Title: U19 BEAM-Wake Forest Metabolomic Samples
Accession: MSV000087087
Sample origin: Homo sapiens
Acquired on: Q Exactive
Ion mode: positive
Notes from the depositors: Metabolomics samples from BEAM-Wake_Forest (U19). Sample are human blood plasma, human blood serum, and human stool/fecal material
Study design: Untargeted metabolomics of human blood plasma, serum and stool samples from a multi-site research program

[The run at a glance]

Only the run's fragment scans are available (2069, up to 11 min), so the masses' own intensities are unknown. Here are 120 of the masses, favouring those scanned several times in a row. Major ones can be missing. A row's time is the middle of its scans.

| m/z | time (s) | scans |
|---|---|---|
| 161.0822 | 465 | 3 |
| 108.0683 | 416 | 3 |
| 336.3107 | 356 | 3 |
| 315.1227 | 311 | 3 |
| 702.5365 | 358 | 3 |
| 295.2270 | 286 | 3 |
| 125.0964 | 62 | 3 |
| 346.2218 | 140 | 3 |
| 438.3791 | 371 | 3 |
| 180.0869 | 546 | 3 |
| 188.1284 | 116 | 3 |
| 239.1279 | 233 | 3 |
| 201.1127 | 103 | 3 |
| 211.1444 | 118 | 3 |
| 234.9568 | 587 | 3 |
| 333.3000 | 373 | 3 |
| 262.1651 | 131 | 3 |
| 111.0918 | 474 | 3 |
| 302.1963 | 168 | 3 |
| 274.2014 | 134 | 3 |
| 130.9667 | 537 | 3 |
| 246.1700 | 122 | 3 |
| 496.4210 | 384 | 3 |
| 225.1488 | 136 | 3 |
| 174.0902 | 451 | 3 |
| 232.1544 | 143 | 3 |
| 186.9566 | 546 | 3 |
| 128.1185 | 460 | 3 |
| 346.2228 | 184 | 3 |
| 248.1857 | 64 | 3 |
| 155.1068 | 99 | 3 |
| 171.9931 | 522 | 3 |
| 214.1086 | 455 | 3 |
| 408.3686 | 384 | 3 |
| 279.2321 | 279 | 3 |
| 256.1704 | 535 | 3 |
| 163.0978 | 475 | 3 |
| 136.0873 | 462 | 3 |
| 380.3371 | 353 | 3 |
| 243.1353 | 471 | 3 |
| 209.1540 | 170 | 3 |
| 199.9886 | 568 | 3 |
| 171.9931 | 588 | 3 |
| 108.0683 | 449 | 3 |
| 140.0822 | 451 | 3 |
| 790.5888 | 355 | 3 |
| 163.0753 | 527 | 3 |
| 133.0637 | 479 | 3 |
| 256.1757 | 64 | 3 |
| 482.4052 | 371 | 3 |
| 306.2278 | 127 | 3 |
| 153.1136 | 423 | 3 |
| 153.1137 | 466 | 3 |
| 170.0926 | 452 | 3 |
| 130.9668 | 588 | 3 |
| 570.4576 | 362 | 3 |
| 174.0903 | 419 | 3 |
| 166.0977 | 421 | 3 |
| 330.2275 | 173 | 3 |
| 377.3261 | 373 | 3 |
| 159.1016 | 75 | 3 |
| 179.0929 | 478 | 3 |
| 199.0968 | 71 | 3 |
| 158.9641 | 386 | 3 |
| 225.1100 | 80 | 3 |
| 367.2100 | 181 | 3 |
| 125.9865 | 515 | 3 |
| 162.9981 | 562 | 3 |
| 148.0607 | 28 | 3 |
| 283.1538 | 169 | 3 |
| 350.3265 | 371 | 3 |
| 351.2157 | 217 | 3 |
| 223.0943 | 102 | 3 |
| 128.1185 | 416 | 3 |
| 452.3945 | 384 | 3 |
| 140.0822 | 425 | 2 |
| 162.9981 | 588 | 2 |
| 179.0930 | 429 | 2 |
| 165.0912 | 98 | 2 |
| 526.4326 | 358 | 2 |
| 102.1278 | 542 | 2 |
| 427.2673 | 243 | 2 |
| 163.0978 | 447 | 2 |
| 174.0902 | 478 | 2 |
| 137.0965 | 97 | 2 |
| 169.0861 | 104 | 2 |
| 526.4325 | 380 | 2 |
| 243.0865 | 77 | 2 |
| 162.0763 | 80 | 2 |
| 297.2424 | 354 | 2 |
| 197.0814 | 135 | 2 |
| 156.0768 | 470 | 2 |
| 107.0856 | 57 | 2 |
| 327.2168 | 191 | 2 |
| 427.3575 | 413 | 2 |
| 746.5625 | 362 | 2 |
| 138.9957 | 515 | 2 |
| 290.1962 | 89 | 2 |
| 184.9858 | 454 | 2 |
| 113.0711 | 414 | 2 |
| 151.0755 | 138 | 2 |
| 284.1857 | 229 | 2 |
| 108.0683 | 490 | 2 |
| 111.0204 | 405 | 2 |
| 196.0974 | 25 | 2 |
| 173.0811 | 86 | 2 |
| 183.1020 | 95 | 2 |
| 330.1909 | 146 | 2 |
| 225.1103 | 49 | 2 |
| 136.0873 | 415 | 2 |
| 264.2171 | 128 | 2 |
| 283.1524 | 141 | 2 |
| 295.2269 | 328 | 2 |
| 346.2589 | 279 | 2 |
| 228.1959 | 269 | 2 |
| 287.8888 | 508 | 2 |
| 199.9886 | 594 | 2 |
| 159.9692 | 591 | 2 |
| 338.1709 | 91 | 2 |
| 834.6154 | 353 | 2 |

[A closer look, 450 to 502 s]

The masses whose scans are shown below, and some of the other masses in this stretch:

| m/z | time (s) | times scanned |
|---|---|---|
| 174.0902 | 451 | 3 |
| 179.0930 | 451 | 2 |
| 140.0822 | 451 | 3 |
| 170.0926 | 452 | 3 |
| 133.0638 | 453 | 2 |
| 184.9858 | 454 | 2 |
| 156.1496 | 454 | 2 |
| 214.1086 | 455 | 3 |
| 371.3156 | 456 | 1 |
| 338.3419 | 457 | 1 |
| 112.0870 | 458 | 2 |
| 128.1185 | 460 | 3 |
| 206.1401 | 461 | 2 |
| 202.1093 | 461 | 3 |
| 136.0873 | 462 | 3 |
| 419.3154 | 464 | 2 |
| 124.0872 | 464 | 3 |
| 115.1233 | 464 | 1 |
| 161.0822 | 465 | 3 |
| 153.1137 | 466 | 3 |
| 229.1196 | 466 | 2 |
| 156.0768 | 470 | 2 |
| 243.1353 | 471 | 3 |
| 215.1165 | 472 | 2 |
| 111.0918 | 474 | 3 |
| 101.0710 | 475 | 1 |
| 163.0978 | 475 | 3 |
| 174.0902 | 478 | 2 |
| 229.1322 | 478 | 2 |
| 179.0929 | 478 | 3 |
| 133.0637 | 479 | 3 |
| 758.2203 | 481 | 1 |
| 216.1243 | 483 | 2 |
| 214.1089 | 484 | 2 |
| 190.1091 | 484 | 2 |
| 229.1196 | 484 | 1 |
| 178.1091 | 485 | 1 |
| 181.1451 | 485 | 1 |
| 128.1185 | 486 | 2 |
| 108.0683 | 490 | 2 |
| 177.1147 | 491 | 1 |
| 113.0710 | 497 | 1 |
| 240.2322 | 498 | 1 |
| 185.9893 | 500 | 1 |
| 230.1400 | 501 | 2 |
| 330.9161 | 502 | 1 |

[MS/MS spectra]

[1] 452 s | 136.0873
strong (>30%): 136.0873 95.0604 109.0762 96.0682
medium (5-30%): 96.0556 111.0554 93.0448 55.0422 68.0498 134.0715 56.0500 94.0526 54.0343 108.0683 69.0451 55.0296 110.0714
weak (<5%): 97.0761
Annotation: The ion is C7H10N3+. Confidence 0.94.
Peaks:
54.0343: C3H4N+
55.0296: C2H3N2+
56.0500: C3H6N+
68.0498: C4H6N+
69.0451: C3H5N2+
93.0448: C5H5N2+
94.0526: C5H6N2+•
95.0604: C5H7N2+
96.0556: C4H6N3+
97.0761: C5H9N2+
108.0683: C6H8N2+•
109.0762: C6H9N2+
110.0714: C5H8N3+
136.0873: C7H10N3+ (precursor)

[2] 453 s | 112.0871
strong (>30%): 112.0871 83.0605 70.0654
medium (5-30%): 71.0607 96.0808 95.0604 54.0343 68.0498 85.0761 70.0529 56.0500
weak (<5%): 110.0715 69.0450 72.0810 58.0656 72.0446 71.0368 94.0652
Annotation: The ion is C5H10N3+. Confidence 1.00.
Peaks:
54.0343: C3H4N+
56.0500: C3H6N+
58.0656: C3H8N+
68.0498: C4H6N+
69.0450: C3H5N2+
70.0654: C4H8N+
71.0607: C3H7N2+
72.0810: C4H10N+
83.0605: C4H7N2+
85.0761: C4H9N2+
95.0604: C5H7N2+
112.0871: C5H10N3+ (precursor)

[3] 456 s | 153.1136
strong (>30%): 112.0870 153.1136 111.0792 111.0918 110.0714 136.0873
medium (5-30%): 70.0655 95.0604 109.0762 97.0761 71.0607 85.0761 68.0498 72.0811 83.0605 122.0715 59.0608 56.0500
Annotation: The ion is C7H13N4+. Confidence 0.98.
Peaks:
56.0500: C3H6N+
59.0608: C2H7N2+
68.0498: C4H6N+
70.0655: C4H8N+
71.0607: C3H7N2+
72.0811: C4H10N+
83.0605: C4H7N2+
85.0761: C4H9N2+
95.0604: C5H7N2+
97.0761: C5H9N2+
109.0762: C6H9N2+
110.0714: C5H8N3+
111.0918: C6H11N2+
112.0870: C5H10N3+
122.0715: C6H8N3+
136.0873: C7H10N3+
153.1136: C7H13N4+ (precursor)

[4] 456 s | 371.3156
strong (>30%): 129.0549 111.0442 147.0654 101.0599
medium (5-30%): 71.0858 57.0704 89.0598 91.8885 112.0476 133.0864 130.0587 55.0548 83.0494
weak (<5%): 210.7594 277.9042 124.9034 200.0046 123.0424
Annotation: Putatively Di(2-ethylhexyl) adipate (C22H42O4, [M+H]+): CCCCC(CC)COC(=O)CCCCC(=O)OCC(CC)CCCC.
Peaks:
55.0548: C4H7+
57.0704: C4H9+
71.0858: C5H11+
83.0494: C5H7O+
101.0599: C5H9O2+
111.0442: C6H7O2+
129.0549: C6H9O3+
147.0654: C6H11O4+

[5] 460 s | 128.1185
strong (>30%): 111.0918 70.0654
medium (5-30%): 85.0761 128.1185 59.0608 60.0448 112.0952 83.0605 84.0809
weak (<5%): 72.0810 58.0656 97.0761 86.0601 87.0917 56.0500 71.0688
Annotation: The ion is C6H14N3+. Confidence 1.00.
Peaks:
59.0608: C2H7N2+
70.0654: C4H8N+
83.0605: C4H7N2+
84.0809: C5H10N+
85.0761: C4H9N2+
111.0918: C6H11N2+
128.1185: C6H14N3+ (precursor)

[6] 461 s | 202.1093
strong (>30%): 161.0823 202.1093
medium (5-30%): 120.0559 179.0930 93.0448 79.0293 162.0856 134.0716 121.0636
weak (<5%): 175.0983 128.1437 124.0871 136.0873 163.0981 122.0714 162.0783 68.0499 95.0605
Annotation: The ion is C10H12N5+. Confidence 0.99.
Peaks:
79.0293: C4H3N2+
93.0448: C5H5N2+
120.0559: C6H6N3+
124.0871: C6H10N3+
134.0716: C7H8N3+
161.0823: C8H9N4+
175.0983: C9H11N4+
202.1093: C10H12N5+ (precursor)

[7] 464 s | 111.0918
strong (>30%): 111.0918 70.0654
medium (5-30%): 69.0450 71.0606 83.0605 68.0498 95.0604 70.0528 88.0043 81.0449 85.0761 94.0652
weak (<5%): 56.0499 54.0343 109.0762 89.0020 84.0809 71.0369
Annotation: The ion is C6H11N2+. Confidence 1.00.
Peaks:
54.0343: C3H4N+
56.0499: C3H6N+
68.0498: C4H6N+
69.0450: C3H5N2+
70.0654: C4H8N+
71.0606: C3H7N2+
81.0449: C4H5N2+
83.0605: C4H7N2+
84.0809: C5H10N+
85.0761: C4H9N2+
94.0652: C6H8N+
95.0604: C5H7N2+
111.0918: C6H11N2+ (precursor)

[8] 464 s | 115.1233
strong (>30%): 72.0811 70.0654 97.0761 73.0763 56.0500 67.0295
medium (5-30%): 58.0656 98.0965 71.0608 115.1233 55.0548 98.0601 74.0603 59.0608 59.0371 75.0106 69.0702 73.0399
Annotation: Likely formula C6H14N2 ([M+H]+, ion C6H15N2+). Confidence 0.95.
Peaks:
55.0548: C4H7+
56.0500: C3H6N+
58.0656: C3H8N+
59.0608: C2H7N2+
69.0702: C5H9+
70.0654: C4H8N+
71.0608: C3H7N2+
72.0811: C4H10N+
73.0763: C3H9N2+
98.0965: C6H12N+
115.1233: C6H15N2+ (precursor)

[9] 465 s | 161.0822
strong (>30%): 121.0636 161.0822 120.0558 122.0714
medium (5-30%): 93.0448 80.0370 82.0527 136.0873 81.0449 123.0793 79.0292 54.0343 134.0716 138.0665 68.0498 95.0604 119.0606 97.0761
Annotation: The ion is C8H9N4+. Confidence 1.00.
Peaks:
54.0343: C3H4N+
68.0498: C4H6N+
79.0292: C4H3N2+
80.0370: C4H4N2+•
81.0449: C4H5N2+
93.0448: C5H5N2+
95.0604: C5H7N2+
119.0606: C7H7N2+
120.0558: C6H6N3+
121.0636: C6H7N3+•
122.0714: C6H8N3+
134.0716: C7H8N3+
161.0822: C8H9N4+ (precursor)

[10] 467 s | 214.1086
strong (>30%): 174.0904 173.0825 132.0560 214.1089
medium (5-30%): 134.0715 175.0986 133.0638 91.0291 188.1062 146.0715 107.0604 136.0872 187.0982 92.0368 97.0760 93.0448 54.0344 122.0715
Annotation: The ion is C11H12N5+. Confidence 0.96.
Peaks:
54.0344: C3H4N+
91.0291: C5H3N2+
93.0448: C5H5N2+
97.0760: C5H9N2+
107.0604: C6H7N2+
122.0715: C6H8N3+
132.0560: C7H6N3+
133.0638: C7H7N3+•
134.0715: C7H8N3+
136.0872: C7H10N3+
146.0715: C8H8N3+
173.0825: C9H9N4+
174.0904: C9H10N4+•
175.0986: C9H11N4+
187.0982: C10H11N4+
188.1062: C10H12N4+•
214.1089: C11H12N5+ (precursor)

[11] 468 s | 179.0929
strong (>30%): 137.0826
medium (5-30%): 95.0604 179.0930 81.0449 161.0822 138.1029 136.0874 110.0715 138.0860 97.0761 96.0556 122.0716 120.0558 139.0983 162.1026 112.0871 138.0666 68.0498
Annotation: The ion is C8H11N4O+. Confidence 0.96.
Peaks:
68.0498: C4H6N+
81.0449: C4H5N2+
95.0604: C5H7N2+
96.0556: C4H6N3+
97.0761: C5H9N2+
110.0715: C5H8N3+
112.0871: C5H10N3+
120.0558: C6H6N3+
122.0716: C6H8N3+
136.0874: C7H10N3+
137.0826: C6H9N4+
138.0666: C6H8N3O+
161.0822: C8H9N4+
179.0930: C8H11N4O+ (precursor)

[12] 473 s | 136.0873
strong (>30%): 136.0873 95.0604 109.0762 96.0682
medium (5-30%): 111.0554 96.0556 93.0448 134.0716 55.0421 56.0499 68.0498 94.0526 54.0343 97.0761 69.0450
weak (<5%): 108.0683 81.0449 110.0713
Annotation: The ion is C7H10N3+. Confidence 0.94.
Peaks:
54.0343: C3H4N+
56.0499: C3H6N+
68.0498: C4H6N+
69.0450: C3H5N2+
81.0449: C4H5N2+
93.0448: C5H5N2+
94.0526: C5H6N2+•
95.0604: C5H7N2+
96.0556: C4H6N3+
97.0761: C5H9N2+
109.0762: C6H9N2+
110.0713: C5H8N3+
136.0873: C7H10N3+ (precursor)

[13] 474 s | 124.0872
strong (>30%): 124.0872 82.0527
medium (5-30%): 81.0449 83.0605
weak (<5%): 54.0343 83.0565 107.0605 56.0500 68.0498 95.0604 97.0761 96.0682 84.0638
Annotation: The ion is C6H10N3+. Confidence 1.00.
Peaks:
54.0343: C3H4N+
56.0500: C3H6N+
68.0498: C4H6N+
81.0449: C4H5N2+
83.0605: C4H7N2+
95.0604: C5H7N2+
107.0605: C6H7N2+
124.0872: C6H10N3+ (precursor)

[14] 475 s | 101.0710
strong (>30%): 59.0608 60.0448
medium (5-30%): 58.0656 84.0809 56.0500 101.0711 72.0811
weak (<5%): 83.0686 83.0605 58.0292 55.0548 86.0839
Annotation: The ion is C4H9N2O+. Confidence 1.00.
Peaks:
56.0500: C3H6N+
58.0656: C3H8N+
59.0608: C2H7N2+
60.0448: C2H6NO+
101.0711: C4H9N2O+ (precursor)

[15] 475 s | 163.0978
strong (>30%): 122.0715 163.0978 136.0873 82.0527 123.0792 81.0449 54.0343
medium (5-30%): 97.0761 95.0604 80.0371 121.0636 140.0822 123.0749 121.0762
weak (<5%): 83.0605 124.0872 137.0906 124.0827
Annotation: The ion is C8H11N4+. Confidence 1.00.
Peaks:
54.0343: C3H4N+
80.0371: C4H4N2+•
81.0449: C4H5N2+
83.0605: C4H7N2+
95.0604: C5H7N2+
97.0761: C5H9N2+
121.0762: C7H9N2+
122.0715: C6H8N3+
123.0792: C6H9N3+•
124.0872: C6H10N3+
136.0873: C7H10N3+
163.0978: C8H11N4+ (precursor)

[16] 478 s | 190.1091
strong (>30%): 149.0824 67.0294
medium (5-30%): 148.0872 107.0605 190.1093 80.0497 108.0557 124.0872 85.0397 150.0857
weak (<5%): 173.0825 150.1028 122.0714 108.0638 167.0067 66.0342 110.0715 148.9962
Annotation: The ion is C9H12N5+. Confidence 0.99.
Peaks:
67.0294: C3H3N2+
80.0497: C5H6N+
107.0605: C6H7N2+
108.0557: C5H6N3+
124.0872: C6H10N3+
148.0872: C8H10N3+
149.0824: C7H9N4+
190.1093: C9H12N5+ (precursor)

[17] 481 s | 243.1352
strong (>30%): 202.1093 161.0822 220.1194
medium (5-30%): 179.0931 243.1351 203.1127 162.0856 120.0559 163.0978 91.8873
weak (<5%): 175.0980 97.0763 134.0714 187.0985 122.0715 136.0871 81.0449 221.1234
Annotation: The ion is C12H15N6+. Another ion of the same compound would help confirm this. Confidence 0.97.
Peaks:
97.0763: C5H9N2+
120.0559: C6H6N3+
161.0822: C8H9N4+
163.0978: C8H11N4+
175.0980: C9H11N4+
202.1093: C10H12N5+
243.1351: C12H15N6+ (precursor)

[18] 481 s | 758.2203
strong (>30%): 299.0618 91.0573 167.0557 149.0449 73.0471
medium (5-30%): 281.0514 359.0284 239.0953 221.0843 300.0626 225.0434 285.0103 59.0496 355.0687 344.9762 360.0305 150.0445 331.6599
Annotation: Fragments with one fitting formula: 149.0449 C5H9O5+, 59.0496 C3H7O+. No formula scored well. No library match.

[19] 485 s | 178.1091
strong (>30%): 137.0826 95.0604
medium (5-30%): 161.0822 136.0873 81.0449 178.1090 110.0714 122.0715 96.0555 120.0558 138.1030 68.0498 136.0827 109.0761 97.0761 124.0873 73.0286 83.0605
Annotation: The ion is C8H12N5+. Confidence 1.00.
Peaks:
68.0498: C4H6N+
81.0449: C4H5N2+
83.0605: C4H7N2+
95.0604: C5H7N2+
96.0555: C4H6N3+
97.0761: C5H9N2+
109.0761: C6H9N2+
110.0714: C5H8N3+
120.0558: C6H6N3+
122.0715: C6H8N3+
124.0873: C6H10N3+
136.0873: C7H10N3+
137.0826: C6H9N4+
138.1030: C7H12N3+
161.0822: C8H9N4+
178.1090: C8H12N5+ (precursor)

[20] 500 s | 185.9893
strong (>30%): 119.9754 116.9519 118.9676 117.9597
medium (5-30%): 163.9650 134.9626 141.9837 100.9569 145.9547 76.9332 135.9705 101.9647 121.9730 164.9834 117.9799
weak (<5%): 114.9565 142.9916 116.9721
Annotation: Likely inorganic or metal-containing ion. Confidence 0.80.

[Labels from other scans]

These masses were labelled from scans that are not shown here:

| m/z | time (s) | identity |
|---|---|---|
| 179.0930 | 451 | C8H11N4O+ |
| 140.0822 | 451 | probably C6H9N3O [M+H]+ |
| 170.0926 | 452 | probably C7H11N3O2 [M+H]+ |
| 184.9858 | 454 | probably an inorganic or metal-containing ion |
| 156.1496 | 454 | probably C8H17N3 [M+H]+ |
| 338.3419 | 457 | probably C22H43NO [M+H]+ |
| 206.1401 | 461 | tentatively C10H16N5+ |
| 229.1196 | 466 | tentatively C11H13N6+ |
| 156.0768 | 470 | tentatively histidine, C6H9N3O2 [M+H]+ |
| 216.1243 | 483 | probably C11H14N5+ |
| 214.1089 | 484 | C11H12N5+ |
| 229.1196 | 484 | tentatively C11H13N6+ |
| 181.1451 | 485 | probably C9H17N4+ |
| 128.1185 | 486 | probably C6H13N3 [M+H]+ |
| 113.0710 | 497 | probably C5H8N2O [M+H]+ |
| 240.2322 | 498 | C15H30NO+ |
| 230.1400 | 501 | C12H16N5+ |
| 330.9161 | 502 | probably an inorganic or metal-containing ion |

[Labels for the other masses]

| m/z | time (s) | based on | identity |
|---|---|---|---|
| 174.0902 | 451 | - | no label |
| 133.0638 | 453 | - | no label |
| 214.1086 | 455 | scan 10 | C11H12N5+ |
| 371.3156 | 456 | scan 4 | putatively Di(2-ethylhexyl) adipate, C22H42O4 [M+H]+, usually a lab contaminant |
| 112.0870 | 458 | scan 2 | C5H10N3+ |
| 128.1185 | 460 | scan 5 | C6H14N3+ |
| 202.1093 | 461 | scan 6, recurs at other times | C10H12N5+ (perhaps background, or a peak's tail) |
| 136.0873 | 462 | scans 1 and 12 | C7H10N3+ |
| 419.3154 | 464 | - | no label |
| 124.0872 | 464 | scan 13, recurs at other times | C6H10N3+ (perhaps background, or a peak's tail) |
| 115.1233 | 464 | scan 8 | probably C6H14N2 [M+H]+ |
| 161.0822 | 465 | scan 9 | C8H9N4+ |
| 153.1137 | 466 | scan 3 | C7H13N4+ |
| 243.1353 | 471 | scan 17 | probably C12H15N6+ |
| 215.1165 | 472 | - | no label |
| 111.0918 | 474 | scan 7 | C6H11N2+ |
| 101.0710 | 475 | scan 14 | C4H9N2O+ |
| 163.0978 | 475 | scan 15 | C8H11N4+ |
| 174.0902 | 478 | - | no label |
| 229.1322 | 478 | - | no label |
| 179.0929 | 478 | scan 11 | C8H11N4O+ |
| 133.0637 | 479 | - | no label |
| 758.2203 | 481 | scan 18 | no label |
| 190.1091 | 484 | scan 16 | C9H12N5+ |
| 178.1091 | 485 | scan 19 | C8H12N5+ |
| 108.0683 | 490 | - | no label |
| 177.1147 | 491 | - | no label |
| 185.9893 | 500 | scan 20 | probably an inorganic or metal-containing ion |